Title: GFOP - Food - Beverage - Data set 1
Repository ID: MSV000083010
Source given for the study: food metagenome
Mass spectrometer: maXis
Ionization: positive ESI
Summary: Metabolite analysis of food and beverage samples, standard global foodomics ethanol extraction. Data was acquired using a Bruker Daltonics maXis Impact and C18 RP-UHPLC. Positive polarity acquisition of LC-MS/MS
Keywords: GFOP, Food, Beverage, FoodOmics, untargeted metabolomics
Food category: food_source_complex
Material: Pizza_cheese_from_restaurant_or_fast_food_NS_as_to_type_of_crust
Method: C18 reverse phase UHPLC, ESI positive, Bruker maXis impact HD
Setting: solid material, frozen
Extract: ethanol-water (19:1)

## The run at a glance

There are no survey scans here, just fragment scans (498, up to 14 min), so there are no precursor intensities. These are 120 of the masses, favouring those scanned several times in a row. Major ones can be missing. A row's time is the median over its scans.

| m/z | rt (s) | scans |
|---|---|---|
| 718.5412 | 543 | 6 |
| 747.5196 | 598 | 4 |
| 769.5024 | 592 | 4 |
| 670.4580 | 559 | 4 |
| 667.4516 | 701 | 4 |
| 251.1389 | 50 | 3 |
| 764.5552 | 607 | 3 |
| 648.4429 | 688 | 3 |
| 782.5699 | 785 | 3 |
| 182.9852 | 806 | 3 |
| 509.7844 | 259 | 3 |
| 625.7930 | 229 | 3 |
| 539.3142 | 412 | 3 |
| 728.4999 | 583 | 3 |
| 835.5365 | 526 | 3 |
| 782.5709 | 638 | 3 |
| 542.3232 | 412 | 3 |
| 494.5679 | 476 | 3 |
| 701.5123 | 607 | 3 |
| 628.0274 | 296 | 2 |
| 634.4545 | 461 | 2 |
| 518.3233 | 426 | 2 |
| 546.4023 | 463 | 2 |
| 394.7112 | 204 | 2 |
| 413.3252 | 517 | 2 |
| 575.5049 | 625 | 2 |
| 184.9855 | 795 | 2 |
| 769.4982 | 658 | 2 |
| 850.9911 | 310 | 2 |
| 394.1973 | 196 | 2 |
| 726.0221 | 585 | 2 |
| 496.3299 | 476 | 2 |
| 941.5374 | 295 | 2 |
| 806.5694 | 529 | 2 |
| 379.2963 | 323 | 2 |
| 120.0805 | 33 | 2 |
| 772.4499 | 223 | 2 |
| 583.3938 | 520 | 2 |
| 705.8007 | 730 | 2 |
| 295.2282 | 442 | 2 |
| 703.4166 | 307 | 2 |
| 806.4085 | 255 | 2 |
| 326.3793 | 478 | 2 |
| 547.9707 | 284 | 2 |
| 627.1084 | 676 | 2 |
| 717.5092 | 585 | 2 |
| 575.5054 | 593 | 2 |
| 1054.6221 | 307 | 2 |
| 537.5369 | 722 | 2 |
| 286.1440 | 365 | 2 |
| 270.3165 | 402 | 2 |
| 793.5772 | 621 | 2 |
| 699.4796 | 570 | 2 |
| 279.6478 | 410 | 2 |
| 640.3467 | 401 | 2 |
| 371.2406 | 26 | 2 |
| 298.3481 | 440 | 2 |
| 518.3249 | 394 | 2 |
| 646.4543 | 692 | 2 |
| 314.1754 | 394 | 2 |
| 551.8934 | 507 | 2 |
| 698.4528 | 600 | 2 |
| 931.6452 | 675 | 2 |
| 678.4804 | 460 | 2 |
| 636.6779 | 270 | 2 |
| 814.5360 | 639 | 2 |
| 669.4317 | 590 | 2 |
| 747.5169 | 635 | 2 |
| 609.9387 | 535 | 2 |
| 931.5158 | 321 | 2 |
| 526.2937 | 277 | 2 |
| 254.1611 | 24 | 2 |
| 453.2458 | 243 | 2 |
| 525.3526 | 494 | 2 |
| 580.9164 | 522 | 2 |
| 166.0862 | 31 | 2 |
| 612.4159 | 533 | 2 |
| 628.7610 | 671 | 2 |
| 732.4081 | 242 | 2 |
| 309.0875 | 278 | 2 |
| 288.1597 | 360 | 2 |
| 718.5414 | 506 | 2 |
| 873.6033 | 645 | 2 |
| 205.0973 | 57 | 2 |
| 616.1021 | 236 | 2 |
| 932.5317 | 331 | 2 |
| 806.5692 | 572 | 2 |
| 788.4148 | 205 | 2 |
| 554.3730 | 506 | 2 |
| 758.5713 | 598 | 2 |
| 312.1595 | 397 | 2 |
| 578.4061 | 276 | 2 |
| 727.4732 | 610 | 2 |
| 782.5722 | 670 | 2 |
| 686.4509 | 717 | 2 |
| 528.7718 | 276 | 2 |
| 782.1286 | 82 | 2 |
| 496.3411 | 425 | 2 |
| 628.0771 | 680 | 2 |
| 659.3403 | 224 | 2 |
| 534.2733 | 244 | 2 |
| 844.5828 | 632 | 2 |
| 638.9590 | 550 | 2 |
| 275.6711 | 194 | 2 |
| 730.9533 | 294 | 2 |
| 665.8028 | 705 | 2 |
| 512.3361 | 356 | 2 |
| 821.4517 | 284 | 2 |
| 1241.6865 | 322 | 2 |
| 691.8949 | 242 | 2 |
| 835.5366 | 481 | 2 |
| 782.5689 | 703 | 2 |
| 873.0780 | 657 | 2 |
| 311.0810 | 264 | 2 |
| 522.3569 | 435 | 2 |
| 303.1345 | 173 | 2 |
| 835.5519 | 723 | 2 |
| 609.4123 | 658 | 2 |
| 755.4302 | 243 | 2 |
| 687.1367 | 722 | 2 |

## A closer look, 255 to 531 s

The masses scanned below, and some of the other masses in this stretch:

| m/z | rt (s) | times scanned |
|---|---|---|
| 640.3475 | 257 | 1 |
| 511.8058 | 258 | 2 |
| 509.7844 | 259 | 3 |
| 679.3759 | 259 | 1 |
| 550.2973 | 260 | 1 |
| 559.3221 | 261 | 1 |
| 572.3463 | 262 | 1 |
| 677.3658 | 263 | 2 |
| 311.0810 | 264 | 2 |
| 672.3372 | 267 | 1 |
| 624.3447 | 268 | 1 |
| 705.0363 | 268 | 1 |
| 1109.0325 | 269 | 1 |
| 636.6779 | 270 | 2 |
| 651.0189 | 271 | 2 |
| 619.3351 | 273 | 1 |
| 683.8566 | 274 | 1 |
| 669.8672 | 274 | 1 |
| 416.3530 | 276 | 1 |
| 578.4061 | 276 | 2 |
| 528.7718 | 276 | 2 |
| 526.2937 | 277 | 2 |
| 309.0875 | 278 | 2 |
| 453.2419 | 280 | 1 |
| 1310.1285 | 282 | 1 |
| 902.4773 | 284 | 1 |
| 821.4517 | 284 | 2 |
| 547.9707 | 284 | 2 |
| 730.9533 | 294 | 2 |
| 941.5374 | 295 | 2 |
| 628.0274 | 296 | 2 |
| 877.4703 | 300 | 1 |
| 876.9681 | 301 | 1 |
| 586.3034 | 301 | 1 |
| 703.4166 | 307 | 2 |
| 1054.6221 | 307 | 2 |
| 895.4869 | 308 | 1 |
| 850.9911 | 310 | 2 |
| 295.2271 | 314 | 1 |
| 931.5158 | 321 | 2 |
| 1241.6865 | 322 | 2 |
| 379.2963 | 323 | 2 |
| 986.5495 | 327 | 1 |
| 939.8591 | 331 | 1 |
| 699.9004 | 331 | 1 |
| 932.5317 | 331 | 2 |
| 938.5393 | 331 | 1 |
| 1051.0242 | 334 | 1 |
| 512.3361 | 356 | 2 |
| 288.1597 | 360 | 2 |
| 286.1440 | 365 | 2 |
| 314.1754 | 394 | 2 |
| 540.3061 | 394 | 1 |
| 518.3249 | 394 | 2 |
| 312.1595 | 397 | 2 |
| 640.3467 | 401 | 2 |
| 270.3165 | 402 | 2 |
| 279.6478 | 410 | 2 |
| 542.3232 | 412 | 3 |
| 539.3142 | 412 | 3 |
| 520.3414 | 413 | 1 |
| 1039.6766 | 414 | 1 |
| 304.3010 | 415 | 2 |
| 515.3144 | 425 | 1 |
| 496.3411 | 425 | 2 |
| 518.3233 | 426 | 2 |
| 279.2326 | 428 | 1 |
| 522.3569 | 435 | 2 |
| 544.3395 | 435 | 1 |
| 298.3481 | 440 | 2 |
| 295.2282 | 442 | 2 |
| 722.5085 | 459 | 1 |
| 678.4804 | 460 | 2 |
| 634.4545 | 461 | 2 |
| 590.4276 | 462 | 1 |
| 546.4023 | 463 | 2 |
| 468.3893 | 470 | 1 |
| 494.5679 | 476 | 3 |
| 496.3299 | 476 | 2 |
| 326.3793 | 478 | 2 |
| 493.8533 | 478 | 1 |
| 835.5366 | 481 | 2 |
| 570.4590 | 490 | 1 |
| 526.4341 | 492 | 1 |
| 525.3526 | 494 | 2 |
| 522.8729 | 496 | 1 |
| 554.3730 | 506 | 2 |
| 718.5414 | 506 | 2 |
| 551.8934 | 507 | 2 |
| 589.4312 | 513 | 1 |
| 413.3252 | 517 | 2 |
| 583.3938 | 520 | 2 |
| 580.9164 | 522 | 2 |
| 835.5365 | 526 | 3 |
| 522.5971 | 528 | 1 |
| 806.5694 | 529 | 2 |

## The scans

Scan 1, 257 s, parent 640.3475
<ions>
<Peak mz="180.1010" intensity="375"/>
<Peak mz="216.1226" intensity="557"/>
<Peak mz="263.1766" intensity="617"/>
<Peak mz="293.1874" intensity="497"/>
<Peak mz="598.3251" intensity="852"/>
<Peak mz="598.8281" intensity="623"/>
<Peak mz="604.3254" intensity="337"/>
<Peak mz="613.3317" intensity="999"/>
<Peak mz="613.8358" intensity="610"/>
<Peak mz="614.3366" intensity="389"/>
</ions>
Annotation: Neutral losses: 2 H2O to 604.3254. No confident formula. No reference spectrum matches.

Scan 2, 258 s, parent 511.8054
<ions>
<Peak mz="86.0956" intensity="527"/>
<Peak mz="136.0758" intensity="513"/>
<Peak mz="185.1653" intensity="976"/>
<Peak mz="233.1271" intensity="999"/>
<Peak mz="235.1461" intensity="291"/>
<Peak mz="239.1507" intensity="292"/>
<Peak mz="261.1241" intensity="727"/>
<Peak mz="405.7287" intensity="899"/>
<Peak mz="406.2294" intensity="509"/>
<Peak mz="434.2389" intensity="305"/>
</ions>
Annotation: By mass alone: 86.0956 C5H12N+. Often a marker: 86.0956 (leucine or isoleucine immonium); isomers are possible. No confident formula. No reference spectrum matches.

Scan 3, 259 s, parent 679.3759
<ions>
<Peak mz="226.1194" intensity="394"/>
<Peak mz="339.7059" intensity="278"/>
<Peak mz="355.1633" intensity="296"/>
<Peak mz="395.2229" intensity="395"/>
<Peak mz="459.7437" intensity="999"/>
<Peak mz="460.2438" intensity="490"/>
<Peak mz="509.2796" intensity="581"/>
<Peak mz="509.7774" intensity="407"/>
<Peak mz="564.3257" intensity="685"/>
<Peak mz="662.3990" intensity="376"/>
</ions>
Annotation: No confident formula. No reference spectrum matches.

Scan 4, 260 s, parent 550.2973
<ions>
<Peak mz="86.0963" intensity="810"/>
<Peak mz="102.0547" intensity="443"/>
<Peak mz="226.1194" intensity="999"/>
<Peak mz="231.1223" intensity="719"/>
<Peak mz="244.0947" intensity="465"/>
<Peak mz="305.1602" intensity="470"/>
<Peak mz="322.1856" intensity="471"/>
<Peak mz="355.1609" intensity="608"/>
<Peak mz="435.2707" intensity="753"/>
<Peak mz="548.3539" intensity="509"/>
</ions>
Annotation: By mass alone: 102.0547 C4H8NO2+, 86.0963 C5H12N+. Often a marker: 86.0963 (leucine or isoleucine immonium); isomers are possible. No confident formula. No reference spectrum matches.

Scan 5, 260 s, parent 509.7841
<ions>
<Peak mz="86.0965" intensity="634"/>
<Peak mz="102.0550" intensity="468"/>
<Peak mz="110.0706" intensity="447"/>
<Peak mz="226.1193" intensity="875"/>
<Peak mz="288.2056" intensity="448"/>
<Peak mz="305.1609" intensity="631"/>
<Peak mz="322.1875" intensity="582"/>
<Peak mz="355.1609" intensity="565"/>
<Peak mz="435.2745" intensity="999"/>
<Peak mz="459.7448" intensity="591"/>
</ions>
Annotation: By mass alone: 110.0706 C5H8N3+, 102.0550 C4H8NO2+, 86.0965 C5H12N+. Often a marker: 110.0706 (histidine immonium), 86.0965 (leucine or isoleucine immonium); isomers are possible. No confident formula. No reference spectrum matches.

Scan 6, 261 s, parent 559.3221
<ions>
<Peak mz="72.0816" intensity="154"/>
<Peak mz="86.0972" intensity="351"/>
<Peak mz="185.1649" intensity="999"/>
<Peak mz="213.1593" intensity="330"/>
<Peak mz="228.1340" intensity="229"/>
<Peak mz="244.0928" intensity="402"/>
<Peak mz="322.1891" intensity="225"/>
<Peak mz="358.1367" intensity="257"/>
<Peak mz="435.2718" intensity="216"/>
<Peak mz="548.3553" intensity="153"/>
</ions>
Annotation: By mass alone: 86.0972 C5H12N+, 72.0816 C4H10N+. Often a marker: 86.0972 (leucine or isoleucine immonium); isomers are possible. No confident formula. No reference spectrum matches.

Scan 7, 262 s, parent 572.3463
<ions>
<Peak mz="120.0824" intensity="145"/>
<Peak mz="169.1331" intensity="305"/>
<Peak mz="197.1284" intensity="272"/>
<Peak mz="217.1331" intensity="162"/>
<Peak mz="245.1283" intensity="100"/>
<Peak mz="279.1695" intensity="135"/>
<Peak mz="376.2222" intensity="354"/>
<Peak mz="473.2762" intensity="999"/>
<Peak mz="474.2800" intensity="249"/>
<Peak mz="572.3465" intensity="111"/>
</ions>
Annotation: [M+H]+ of C30H45N5O6; a weak lead is CC(C)CC(NC(=O)C(Cc1ccccc1)NC(=O)C1CCCN1C(=O)C1CCCN1C(=O)C(N)C(C)C)C(=O)O or something close to it. Likely class: Polypeptides.

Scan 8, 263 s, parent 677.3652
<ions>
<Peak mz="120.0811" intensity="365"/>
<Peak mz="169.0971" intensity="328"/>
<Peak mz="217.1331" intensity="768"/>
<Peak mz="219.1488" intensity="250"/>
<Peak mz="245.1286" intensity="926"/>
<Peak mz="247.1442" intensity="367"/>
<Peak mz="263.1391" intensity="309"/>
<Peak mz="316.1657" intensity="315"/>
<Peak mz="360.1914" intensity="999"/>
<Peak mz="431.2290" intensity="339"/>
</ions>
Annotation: Likely CC(NC(=O)C(NC(=O)C(N)Cc1ccccc1)C(C)C)C(=O)N1CCCC1C(=O)NC(Cc1ccccc1)C(=O)N1CCCC1C(=O)O or a close isomer (C36H48N6O7, [M+H]+). Likely class: Polypeptides.

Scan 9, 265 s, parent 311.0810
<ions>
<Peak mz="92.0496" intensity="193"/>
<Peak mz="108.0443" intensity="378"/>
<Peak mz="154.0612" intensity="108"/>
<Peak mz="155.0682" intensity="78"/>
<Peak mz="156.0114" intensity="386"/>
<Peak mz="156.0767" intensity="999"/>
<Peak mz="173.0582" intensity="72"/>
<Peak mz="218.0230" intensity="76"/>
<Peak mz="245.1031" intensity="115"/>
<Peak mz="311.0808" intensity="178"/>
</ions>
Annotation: Likely Sulfadimethoxine, COc1cc(NS(=O)(=O)c2ccc(N)cc2)nc(OC)n1 (C12H14N4O4S, [M+H]+).
Possible structures for C12H14N4O4S [M+H]+ (probability): 79% Sulfadimethoxine, COc1cc(NS(=O)(=O)c2ccc(N)cc2)nc(OC)n1; 9% sulphamoprine, COc1cc(OC)nc(NS(=O)(=O)c2ccc(N)cc2)n1; 5% Sulfadoxine, COc1ncnc(NS(=O)(=O)c2ccc(N)cc2)c1OC; 7% not listed

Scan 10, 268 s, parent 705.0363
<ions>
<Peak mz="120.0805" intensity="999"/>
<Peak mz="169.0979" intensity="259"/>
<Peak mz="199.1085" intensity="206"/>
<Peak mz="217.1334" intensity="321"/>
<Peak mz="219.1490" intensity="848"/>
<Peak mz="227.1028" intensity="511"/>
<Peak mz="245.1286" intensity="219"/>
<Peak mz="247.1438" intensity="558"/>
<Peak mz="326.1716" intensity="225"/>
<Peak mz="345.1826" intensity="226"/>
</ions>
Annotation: By mass alone: 120.0805 C8H10N+. Often a marker: 120.0805 (phenylalanine immonium); isomers are possible. No confident formula. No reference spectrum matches.

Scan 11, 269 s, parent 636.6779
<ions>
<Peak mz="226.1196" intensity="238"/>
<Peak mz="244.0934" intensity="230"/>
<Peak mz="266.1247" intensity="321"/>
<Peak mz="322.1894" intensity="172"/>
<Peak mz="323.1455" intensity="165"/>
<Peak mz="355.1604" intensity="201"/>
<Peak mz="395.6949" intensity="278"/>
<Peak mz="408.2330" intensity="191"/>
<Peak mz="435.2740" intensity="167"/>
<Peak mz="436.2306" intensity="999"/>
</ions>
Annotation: No confident formula. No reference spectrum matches.

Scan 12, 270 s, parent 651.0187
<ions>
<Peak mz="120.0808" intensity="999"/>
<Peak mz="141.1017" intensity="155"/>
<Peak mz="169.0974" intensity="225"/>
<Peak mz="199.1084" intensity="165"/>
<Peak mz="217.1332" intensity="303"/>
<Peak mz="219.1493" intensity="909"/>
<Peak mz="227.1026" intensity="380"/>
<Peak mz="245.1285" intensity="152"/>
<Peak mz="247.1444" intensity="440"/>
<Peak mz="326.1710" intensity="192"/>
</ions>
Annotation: By mass alone: 120.0808 C8H10N+. Often a marker: 120.0808 (phenylalanine immonium); isomers are possible. No confident formula. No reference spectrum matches.

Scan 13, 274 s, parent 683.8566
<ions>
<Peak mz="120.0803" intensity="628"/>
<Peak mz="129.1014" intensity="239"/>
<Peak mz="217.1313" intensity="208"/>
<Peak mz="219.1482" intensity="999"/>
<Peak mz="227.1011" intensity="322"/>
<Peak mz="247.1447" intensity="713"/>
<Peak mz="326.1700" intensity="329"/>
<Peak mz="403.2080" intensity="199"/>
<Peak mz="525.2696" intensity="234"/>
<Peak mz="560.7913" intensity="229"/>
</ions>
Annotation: By mass alone: 120.0803 C8H10N+. Often a marker: 120.0803 (phenylalanine immonium); isomers are possible. No confident formula. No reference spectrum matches.

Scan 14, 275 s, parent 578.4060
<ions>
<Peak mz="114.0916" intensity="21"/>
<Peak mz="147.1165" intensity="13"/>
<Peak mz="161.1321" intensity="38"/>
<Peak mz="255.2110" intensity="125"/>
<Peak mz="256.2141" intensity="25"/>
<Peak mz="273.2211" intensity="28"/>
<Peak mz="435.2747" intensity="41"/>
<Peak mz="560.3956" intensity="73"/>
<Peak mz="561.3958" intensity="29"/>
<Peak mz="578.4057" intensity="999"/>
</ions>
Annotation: Neutral losses: H2O to 560.3956. Likely CC1CCC2(NC1)OC1CC3C4CCC5CC(OC6OC(CO)C(O)C(O)C6O)CCC5(C)C4CCC3(C)C1C2C or a close isomer (C33H55NO7, [M+H]+). Likely class: Steroids and steroid derivatives.

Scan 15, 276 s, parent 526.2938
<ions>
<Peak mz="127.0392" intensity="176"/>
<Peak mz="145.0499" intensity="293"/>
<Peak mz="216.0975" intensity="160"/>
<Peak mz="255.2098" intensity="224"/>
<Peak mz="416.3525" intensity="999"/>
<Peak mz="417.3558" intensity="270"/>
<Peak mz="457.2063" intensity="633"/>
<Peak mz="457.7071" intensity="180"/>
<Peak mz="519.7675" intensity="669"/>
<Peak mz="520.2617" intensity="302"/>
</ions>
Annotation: No confident formula. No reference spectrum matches.

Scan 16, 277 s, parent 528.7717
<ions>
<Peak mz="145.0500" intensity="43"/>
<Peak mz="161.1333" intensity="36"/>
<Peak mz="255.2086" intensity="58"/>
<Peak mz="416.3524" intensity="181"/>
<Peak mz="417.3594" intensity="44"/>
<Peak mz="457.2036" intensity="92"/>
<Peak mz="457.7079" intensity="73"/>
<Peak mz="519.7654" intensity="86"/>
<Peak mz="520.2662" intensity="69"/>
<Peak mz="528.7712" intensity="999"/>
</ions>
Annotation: By mass alone: 161.1333 C12H17+. No confident formula. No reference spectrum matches.

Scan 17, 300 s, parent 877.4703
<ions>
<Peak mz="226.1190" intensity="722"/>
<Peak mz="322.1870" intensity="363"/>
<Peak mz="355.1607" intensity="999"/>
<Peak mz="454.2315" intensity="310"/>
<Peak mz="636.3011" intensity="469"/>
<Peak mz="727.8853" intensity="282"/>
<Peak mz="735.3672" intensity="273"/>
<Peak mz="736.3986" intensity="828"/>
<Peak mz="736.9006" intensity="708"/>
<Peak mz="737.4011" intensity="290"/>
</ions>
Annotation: No confident formula. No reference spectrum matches.

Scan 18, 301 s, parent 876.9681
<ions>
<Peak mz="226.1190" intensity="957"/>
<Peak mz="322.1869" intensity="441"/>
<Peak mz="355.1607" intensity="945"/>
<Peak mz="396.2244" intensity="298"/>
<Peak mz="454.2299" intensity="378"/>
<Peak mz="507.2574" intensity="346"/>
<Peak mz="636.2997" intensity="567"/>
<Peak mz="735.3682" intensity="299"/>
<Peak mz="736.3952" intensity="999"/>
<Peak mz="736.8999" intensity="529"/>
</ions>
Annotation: No confident formula. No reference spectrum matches.

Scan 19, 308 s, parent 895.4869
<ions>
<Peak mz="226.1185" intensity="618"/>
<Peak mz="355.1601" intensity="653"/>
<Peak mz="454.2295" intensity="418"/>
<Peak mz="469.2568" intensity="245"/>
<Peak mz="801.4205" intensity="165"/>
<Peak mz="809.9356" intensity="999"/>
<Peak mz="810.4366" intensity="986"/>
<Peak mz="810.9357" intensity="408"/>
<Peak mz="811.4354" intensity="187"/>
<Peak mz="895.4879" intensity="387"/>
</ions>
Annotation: No confident formula. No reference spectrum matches.

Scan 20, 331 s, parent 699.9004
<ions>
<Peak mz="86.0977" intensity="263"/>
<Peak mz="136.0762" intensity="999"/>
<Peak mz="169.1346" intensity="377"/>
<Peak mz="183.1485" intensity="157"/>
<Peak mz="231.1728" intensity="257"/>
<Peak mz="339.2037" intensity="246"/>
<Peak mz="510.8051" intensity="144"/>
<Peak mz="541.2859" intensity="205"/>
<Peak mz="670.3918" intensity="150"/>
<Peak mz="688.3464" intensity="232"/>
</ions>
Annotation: By mass alone: 169.1346 C9H17N2O+, 136.0762 C8H10NO+. Often a marker: 136.0762 (tyrosine immonium); isomers are possible. No confident formula. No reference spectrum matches.

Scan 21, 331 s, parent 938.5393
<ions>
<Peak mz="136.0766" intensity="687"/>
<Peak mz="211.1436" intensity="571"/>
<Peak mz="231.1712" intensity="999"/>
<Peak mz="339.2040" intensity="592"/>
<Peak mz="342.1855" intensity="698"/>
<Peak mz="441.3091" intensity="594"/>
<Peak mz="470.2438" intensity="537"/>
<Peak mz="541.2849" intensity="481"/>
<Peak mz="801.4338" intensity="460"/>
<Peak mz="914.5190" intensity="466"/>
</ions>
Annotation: By mass alone: 136.0766 C8H10NO+. Often a marker: 136.0766 (tyrosine immonium); isomers are possible. No confident formula. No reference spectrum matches.

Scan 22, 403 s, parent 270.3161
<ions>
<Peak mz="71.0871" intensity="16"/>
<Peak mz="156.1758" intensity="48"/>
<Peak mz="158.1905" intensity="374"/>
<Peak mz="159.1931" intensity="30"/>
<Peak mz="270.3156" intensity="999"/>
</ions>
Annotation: Likely Dimethyldioctylammonium, CCCCCCCC[N+](C)(C)CCCCCCCC (C18H40N, [M]+). Likely class: Organonitrogen compounds.
Possible structures for C18H40N [M]+ (probability): 83% Dimethyldioctylammonium, CCCCCCCC[N+](C)(C)CCCCCCCC; 17% not listed

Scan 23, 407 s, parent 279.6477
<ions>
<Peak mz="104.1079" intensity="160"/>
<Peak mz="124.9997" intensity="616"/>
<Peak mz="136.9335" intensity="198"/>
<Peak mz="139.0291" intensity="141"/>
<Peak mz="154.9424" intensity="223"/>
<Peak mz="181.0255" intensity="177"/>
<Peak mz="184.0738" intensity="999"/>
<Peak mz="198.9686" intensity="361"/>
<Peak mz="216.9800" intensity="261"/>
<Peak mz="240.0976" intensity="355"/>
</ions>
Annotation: No confident formula. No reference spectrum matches.

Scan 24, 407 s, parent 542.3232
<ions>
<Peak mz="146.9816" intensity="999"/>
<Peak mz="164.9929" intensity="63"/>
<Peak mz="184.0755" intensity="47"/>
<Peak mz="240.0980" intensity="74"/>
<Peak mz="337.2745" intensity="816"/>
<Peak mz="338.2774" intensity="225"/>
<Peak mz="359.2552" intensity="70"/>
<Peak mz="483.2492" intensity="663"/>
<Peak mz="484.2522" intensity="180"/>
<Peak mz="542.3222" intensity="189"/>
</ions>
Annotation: Neutral losses: C3H9N to 483.2492. C26H50NNaO7P+; most likely C26H50NO7P as [M+Na]+. No structure assigned. Likely class: Glycerophospholipids.

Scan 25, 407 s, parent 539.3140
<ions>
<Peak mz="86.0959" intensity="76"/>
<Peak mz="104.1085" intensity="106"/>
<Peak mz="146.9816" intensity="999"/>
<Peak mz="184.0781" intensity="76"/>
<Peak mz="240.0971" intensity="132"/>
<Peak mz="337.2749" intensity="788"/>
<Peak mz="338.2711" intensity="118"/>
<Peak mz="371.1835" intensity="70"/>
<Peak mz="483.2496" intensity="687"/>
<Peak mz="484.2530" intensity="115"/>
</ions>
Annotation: Neutral losses: C4H8 to 483.2496. By mass alone: 86.0959 C5H12N+. No confident formula. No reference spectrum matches.

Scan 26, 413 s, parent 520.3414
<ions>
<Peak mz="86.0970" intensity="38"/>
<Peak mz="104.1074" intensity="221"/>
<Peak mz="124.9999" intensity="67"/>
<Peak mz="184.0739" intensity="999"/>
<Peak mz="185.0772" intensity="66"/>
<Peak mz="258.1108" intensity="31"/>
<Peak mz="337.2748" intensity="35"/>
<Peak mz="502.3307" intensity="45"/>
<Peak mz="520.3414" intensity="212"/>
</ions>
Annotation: Appears at about the same time as scan 24, and the two masses fit one molecule, C26H50NO7P, as [M+Na]+ there and [M+H]+ here. Level 3: LPC 18:2 | C26H50NO7P | [M+H]+.

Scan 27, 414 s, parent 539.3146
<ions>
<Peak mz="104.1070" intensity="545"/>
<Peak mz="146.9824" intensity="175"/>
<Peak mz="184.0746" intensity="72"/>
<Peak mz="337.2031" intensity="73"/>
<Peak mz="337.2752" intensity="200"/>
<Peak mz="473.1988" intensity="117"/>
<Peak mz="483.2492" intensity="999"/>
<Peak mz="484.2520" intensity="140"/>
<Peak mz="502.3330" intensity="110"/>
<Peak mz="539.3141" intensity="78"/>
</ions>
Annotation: Neutral losses: C4H8 to 483.2492. By mass alone: 104.1070 C5H14NO+. Often a marker: 104.1070 (choline); isomers are possible. No confident formula. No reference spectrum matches.

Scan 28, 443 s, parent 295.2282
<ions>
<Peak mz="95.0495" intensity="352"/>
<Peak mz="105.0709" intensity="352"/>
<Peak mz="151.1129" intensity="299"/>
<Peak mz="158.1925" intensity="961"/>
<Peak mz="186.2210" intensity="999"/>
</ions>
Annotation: Tentative composition C18H31O3+. A better scan would help confirm this. Much of the strong signal is not assigned to this ion.

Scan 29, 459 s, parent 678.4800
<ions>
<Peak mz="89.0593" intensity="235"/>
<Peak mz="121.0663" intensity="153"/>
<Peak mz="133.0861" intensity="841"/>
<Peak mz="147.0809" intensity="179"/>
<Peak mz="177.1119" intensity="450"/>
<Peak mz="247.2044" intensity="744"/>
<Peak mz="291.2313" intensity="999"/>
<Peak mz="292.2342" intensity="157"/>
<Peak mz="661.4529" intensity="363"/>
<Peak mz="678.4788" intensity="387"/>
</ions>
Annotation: Neutral losses: NH3 to 661.4529. [M+NH4]+ of C35H64O11; a weak lead is CCCCCCCCCc1ccc(OCCOCCOCCOCCOCCOCCOCCOCCOCCOCCO)cc1 or something close to it.
Possible structures for C35H64O11 [M+NH4]+ (probability): 27% CCCCCCCCCc1ccc(OCCOCCOCCOCCOCCOCCOCCOCCOCCOCCO)cc1; 16% CCCCCCC(C)(C)c1ccc(OCCOCCOCCOCCOCCOCCOCCOCCOCCOCCO)cc1; 4% CC(C)CC(C)CC(C)c1ccc(OCCOCCOCCOCCOCCOCCOCCOCCOCCOCCO)cc1; 53% not listed

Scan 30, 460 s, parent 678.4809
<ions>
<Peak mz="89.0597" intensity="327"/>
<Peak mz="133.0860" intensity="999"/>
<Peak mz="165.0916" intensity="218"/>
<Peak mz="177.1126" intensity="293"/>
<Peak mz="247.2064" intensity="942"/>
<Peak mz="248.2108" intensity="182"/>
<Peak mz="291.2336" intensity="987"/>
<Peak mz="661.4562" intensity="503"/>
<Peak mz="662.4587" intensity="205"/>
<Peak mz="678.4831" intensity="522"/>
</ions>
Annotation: Neutral losses: NH3 to 661.4562. [M+NH4]+ of C35H64O11; a weak lead is CCCCCCCCCc1ccc(OCCOCCOCCOCCOCCOCCOCCOCCOCCOCCO)cc1 or something close to it.
Possible structures for C35H64O11 [M+NH4]+ (probability): 27% CCCCCCCCCc1ccc(OCCOCCOCCOCCOCCOCCOCCOCCOCCOCCO)cc1; 16% CCCCCCC(C)(C)c1ccc(OCCOCCOCCOCCOCCOCCOCCOCCOCCOCCO)cc1; 4% CC(C)CC(C)CC(C)c1ccc(OCCOCCOCCOCCOCCOCCOCCOCCOCCOCCO)cc1; 53% not listed

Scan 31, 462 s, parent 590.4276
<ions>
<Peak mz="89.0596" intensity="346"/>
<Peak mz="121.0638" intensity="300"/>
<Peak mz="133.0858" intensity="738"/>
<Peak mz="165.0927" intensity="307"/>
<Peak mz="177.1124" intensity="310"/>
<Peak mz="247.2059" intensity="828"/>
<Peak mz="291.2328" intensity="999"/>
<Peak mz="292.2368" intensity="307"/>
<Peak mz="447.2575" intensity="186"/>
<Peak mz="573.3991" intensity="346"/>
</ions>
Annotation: Neutral losses: NH3 to 573.3991. [M+NH4]+ of C31H56O9; a weak lead is CCCCCCCCCc1ccc(OCCOCCOCCOCCOCCOCCOCCOCCO)cc1 or something close to it. Likely class: Benzene and substituted derivatives.
Possible structures for C31H56O9 [M+NH4]+ (probability): 19% CCCCCCC(C)(C)c1ccc(OCCOCCOCCOCCOCCOCCOCCOCCO)cc1; 19% CCCCCCCCCc1ccc(OCCOCCOCCOCCOCCOCCOCCOCCO)cc1; 62% not listed

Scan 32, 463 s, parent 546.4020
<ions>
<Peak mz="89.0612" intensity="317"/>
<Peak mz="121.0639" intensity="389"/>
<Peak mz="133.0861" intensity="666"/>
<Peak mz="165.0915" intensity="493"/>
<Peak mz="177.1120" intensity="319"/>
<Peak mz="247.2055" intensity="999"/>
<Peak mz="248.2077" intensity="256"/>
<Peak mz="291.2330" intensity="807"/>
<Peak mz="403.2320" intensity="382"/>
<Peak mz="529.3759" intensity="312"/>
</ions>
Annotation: Neutral losses: NH3 to 529.3759. [M+NH4]+ of C29H52O8; a weak lead is CCCCCCCCCc1ccc(OCCOCCOCCOCCOCCOCCOCCO)cc1 or something close to it. Likely class: Benzene and substituted derivatives.
Possible structures for C29H52O8 [M+NH4]+ (probability): 22% CCCCCCCCCc1ccc(OCCOCCOCCOCCOCCOCCOCCO)cc1; 18% CCCCCCC(C)(C)c1ccc(OCCOCCOCCOCCOCCOCCOCCO)cc1; 60% not listed

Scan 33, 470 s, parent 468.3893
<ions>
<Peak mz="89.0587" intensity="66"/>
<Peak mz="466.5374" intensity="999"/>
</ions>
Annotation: Tentative composition C24H54NO7+. Much of the strong signal is not assigned to this ion.

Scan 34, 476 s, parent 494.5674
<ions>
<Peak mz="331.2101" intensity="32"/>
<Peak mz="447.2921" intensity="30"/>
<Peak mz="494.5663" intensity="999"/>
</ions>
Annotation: Tentative composition C34H72N+. A better scan would help confirm this.

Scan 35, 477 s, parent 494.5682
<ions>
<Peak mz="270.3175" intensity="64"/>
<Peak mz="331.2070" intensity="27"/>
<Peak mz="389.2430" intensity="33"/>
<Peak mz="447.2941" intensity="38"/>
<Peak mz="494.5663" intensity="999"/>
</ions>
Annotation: Tentative composition C34H72N+.

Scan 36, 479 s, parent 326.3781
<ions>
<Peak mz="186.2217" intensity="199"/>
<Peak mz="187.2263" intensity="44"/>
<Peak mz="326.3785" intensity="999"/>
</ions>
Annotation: Didecyl-dimethylammonium, CCCCCCCCCC[N+](C)(C)CCCCCCCCCC or a close isomer (C22H48N, [M]+). Likely class: Organonitrogen compounds.

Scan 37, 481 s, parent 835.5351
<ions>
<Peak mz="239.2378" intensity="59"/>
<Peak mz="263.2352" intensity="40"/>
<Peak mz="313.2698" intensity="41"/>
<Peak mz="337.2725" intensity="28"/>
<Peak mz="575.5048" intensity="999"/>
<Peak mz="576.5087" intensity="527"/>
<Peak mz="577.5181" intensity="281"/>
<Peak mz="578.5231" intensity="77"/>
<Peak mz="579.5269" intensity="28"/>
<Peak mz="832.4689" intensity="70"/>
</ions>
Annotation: Tentatively the lipid PI 34:2 (C43H79O13P, [M+H]+).

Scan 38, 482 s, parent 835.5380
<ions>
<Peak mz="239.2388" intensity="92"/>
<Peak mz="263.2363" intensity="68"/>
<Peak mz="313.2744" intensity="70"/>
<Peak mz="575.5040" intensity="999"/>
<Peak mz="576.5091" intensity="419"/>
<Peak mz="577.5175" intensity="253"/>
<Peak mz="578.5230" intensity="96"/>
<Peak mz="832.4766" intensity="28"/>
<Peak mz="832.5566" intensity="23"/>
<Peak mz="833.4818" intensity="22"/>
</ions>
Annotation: Tentatively the lipid PI 34:2 (C43H79O13P, [M+H]+).

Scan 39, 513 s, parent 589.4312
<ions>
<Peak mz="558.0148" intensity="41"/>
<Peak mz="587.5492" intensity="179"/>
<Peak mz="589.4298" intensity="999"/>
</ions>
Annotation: Tentative composition C30H62NaO9+. This ion alone may not settle the call.

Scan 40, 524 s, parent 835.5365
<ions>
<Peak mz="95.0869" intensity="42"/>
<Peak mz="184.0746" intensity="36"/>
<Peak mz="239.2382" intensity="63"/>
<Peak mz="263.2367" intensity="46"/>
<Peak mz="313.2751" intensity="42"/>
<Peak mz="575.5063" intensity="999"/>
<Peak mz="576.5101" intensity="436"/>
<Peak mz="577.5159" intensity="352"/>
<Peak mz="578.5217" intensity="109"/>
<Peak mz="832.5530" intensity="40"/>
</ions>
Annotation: Tentatively the lipid PI 34:2 (C43H79O13P, [M+H]+).

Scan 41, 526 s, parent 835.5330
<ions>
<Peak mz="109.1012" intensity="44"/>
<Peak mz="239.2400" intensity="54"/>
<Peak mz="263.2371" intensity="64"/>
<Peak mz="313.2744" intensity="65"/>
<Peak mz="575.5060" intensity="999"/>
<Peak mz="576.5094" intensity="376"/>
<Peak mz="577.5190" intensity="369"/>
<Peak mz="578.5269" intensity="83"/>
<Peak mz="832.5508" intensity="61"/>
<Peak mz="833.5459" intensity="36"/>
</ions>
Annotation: Tentatively the lipid PI 34:2 (C43H79O13P, [M+H]+).

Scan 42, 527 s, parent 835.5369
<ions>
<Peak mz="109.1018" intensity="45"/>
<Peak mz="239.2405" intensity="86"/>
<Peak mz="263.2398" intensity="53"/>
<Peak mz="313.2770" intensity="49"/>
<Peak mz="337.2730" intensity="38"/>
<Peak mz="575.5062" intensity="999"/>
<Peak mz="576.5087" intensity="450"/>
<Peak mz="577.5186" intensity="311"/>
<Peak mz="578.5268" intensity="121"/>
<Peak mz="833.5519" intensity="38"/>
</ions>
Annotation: Tentatively the lipid PI 34:2 (C43H79O13P, [M+H]+).

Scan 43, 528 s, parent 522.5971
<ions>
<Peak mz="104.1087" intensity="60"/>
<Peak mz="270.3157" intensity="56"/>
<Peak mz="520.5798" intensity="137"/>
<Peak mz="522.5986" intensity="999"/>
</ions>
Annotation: Composition C36H76N+; not identified further.

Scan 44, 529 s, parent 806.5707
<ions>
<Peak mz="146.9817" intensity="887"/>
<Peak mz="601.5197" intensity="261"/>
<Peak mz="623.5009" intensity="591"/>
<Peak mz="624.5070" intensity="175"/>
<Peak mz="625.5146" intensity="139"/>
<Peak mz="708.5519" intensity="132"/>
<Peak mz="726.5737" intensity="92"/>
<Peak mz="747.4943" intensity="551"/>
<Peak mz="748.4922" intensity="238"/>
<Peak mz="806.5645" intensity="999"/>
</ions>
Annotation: Neutral losses: C3H9N to 747.4943. Tentative composition C44H82NNaO8P+. Likely class: Glycerophospholipids.

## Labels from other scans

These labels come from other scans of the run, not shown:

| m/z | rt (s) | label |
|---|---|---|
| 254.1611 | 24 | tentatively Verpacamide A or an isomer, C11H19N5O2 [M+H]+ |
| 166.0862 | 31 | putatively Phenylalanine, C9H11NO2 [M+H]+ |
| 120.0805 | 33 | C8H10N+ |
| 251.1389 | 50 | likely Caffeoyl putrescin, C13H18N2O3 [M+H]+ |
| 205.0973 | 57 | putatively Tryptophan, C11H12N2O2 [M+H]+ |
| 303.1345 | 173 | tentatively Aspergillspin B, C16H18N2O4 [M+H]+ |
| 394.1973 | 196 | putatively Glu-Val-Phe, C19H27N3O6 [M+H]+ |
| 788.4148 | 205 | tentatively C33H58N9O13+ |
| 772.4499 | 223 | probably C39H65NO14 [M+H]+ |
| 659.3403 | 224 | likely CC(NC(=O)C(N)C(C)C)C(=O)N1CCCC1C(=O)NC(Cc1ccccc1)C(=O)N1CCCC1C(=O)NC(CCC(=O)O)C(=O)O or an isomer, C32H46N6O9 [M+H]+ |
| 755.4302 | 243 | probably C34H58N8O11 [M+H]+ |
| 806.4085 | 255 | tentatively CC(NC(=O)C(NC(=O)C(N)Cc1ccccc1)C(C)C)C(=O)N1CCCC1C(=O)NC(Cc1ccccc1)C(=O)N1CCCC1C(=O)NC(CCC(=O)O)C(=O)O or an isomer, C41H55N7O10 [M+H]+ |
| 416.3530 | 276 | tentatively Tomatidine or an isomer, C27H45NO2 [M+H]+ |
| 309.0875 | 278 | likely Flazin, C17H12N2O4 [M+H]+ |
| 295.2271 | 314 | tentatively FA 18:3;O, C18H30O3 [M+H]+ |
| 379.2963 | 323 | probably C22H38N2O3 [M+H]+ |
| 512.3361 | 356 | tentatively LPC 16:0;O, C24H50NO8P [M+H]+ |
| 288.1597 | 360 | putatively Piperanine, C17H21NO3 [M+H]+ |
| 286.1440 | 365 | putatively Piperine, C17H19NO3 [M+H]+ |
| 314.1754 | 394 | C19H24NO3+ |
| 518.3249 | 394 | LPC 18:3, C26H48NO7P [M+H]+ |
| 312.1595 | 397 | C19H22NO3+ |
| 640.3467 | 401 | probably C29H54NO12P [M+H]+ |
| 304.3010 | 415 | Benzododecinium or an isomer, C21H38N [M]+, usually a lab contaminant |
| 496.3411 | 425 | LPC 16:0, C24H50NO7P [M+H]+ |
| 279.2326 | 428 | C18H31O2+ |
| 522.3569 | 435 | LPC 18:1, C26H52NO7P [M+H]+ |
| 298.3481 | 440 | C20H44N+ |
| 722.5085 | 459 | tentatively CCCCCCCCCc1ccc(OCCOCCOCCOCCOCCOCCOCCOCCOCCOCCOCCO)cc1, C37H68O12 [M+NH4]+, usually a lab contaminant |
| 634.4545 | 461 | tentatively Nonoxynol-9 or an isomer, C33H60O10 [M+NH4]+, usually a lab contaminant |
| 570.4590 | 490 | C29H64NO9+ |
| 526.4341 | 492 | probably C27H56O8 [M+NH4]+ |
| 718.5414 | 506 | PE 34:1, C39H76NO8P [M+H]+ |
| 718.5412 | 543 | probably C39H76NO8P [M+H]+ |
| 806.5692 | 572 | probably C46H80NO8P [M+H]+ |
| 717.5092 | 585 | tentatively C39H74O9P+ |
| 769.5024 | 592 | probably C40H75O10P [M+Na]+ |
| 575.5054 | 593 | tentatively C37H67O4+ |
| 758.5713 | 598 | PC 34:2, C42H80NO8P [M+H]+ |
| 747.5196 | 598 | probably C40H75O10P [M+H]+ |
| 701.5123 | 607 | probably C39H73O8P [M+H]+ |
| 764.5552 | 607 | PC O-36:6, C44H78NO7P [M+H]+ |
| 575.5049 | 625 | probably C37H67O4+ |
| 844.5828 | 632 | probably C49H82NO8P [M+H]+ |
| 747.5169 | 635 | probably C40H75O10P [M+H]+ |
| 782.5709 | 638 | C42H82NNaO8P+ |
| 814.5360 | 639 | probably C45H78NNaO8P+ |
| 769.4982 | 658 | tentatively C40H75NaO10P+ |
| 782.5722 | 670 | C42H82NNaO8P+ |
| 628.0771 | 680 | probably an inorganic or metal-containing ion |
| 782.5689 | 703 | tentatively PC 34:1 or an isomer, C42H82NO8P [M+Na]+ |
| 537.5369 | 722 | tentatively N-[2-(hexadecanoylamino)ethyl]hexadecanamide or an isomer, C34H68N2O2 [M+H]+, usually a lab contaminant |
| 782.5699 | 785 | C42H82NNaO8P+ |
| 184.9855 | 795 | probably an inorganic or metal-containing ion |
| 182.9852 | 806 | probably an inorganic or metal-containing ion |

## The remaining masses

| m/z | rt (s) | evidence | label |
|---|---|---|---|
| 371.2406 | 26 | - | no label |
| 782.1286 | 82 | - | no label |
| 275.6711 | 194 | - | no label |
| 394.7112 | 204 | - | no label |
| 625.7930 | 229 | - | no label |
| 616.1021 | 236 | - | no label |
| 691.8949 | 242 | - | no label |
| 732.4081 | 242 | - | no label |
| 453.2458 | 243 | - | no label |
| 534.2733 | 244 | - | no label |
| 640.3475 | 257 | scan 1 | no label |
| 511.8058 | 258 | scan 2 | no label |
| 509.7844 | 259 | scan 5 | no label |
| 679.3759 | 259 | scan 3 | no label |
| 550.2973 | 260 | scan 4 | no label |
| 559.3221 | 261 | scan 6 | no label |
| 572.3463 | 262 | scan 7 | tentatively CC(C)CC(NC(=O)C(Cc1ccccc1)NC(=O)C1CCCN1C(=O)C1CCCN1C(=O)C(N)C(C)C)C(=O)O or an isomer, C30H45N5O6 [M+H]+ |
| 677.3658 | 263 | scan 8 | likely CC(NC(=O)C(NC(=O)C(N)Cc1ccccc1)C(C)C)C(=O)N1CCCC1C(=O)NC(Cc1ccccc1)C(=O)N1CCCC1C(=O)O or an isomer, C36H48N6O7 [M+H]+ |
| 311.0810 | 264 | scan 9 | likely Sulfadimethoxine, C12H14N4O4S [M+H]+, often an added standard |
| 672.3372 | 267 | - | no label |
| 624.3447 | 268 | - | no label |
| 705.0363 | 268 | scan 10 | no label |
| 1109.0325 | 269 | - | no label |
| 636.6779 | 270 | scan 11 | no label |
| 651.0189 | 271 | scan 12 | no label |
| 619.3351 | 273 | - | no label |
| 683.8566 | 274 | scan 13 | no label |
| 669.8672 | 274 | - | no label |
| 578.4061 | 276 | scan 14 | likely CC1CCC2(NC1)OC1CC3C4CCC5CC(OC6OC(CO)C(O)C(O)C6O)CCC5(C)C4CCC3(C)C1C2C or an isomer, C33H55NO7 [M+H]+ |
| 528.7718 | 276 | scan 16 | no label |
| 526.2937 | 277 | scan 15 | no label |
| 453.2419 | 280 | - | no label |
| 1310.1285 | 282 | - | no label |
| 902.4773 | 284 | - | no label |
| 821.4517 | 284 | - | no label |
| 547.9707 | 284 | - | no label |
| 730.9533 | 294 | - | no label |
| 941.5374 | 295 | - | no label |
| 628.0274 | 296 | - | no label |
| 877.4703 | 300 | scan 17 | no label |
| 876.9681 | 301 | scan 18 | no label |
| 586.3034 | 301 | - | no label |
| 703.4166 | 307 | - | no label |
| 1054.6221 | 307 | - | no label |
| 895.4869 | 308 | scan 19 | no label |
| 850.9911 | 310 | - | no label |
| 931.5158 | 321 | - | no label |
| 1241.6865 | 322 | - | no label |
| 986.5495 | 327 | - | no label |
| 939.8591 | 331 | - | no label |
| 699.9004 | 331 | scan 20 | no label |
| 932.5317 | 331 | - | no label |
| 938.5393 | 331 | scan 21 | no label |
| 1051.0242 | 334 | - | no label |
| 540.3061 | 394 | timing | probably [M+Na]+ of the molecule that gives 518.3249 (LPC 18:3) |
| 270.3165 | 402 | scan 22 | likely Dimethyldioctylammonium, C18H40N [M]+, usually a lab contaminant |
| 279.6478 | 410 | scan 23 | no label |
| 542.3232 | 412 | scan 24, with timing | probably [M+Na]+ of the molecule that gives 520.3414 (LPC 18:2) |
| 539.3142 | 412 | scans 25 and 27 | no label |
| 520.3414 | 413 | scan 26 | LPC 18:2, C26H50NO7P [M+H]+ |
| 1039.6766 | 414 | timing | probably [2M+H]+ of the molecule that gives 520.3414 (LPC 18:2) |
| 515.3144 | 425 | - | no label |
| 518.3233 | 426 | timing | probably [M+Na]+ of the molecule that gives 496.3411 (LPC 16:0) |
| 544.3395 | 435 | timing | probably [M+Na]+ of the molecule that gives 522.3569 (LPC 18:1) |
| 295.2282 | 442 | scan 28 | tentatively C18H31O3+ (the spectrum may be mixed) |
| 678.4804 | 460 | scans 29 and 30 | tentatively CCCCCCCCCc1ccc(OCCOCCOCCOCCOCCOCCOCCOCCOCCOCCO)cc1 or an isomer, C35H64O11 [M+NH4]+, usually a lab contaminant |
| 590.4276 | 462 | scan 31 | tentatively CCCCCCCCCc1ccc(OCCOCCOCCOCCOCCOCCOCCOCCO)cc1 or an isomer, C31H56O9 [M+NH4]+, usually a lab contaminant |
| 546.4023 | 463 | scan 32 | tentatively CCCCCCCCCc1ccc(OCCOCCOCCOCCOCCOCCOCCO)cc1 or an isomer, C29H52O8 [M+NH4]+, usually a lab contaminant |
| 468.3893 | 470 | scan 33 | tentatively C24H54NO7+ (the spectrum may be mixed) |
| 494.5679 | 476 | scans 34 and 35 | tentatively C34H72N+ |
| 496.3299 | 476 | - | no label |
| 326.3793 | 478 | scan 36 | Didecyl-dimethylammonium or an isomer, C22H48N [M]+, usually a lab contaminant |
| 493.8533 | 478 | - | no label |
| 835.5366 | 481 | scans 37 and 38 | tentatively PI 34:2, C43H79O13P [M+H]+ |
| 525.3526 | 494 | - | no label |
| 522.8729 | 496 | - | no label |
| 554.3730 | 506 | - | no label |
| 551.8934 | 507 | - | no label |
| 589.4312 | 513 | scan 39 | tentatively C30H62NaO9+ |
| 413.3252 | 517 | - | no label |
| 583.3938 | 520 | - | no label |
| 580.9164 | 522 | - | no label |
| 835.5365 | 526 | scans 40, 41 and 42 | tentatively PI 34:2, C43H79O13P [M+H]+ |
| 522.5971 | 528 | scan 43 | probably C36H76N+ |
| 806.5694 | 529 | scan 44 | tentatively C44H82NNaO8P+ |
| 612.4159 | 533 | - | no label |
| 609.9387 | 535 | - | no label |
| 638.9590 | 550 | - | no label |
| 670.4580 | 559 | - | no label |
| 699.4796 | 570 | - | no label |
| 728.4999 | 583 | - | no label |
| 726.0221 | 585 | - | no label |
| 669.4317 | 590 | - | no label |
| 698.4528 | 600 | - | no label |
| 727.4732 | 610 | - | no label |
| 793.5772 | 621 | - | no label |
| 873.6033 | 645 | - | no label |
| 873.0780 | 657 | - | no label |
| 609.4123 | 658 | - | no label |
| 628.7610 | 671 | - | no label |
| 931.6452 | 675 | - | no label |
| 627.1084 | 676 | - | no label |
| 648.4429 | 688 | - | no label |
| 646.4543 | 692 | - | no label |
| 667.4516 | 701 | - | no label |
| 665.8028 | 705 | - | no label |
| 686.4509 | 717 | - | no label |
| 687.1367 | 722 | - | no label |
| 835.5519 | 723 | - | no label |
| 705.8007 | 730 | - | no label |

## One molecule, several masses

- At 394 s, 2 masses probably come from one molecule, LPC 18:3 (C26H48NO7P): 518.3249 [M+H]+ and 540.3061 [M+Na]+.
- At 413 s, 3 masses probably come from one molecule, LPC 18:2 (C26H50NO7P): 520.3414 [M+H]+, 542.3232 [M+Na]+ and 1039.6766 [2M+H]+.
- At 425 s, 2 masses probably come from one molecule, LPC 16:0 (C24H50NO7P): 496.3411 [M+H]+ and 518.3233 [M+Na]+.
- At 435 s, 2 masses probably come from one molecule, LPC 18:1 (C26H52NO7P): 522.3569 [M+H]+ and 544.3395 [M+Na]+.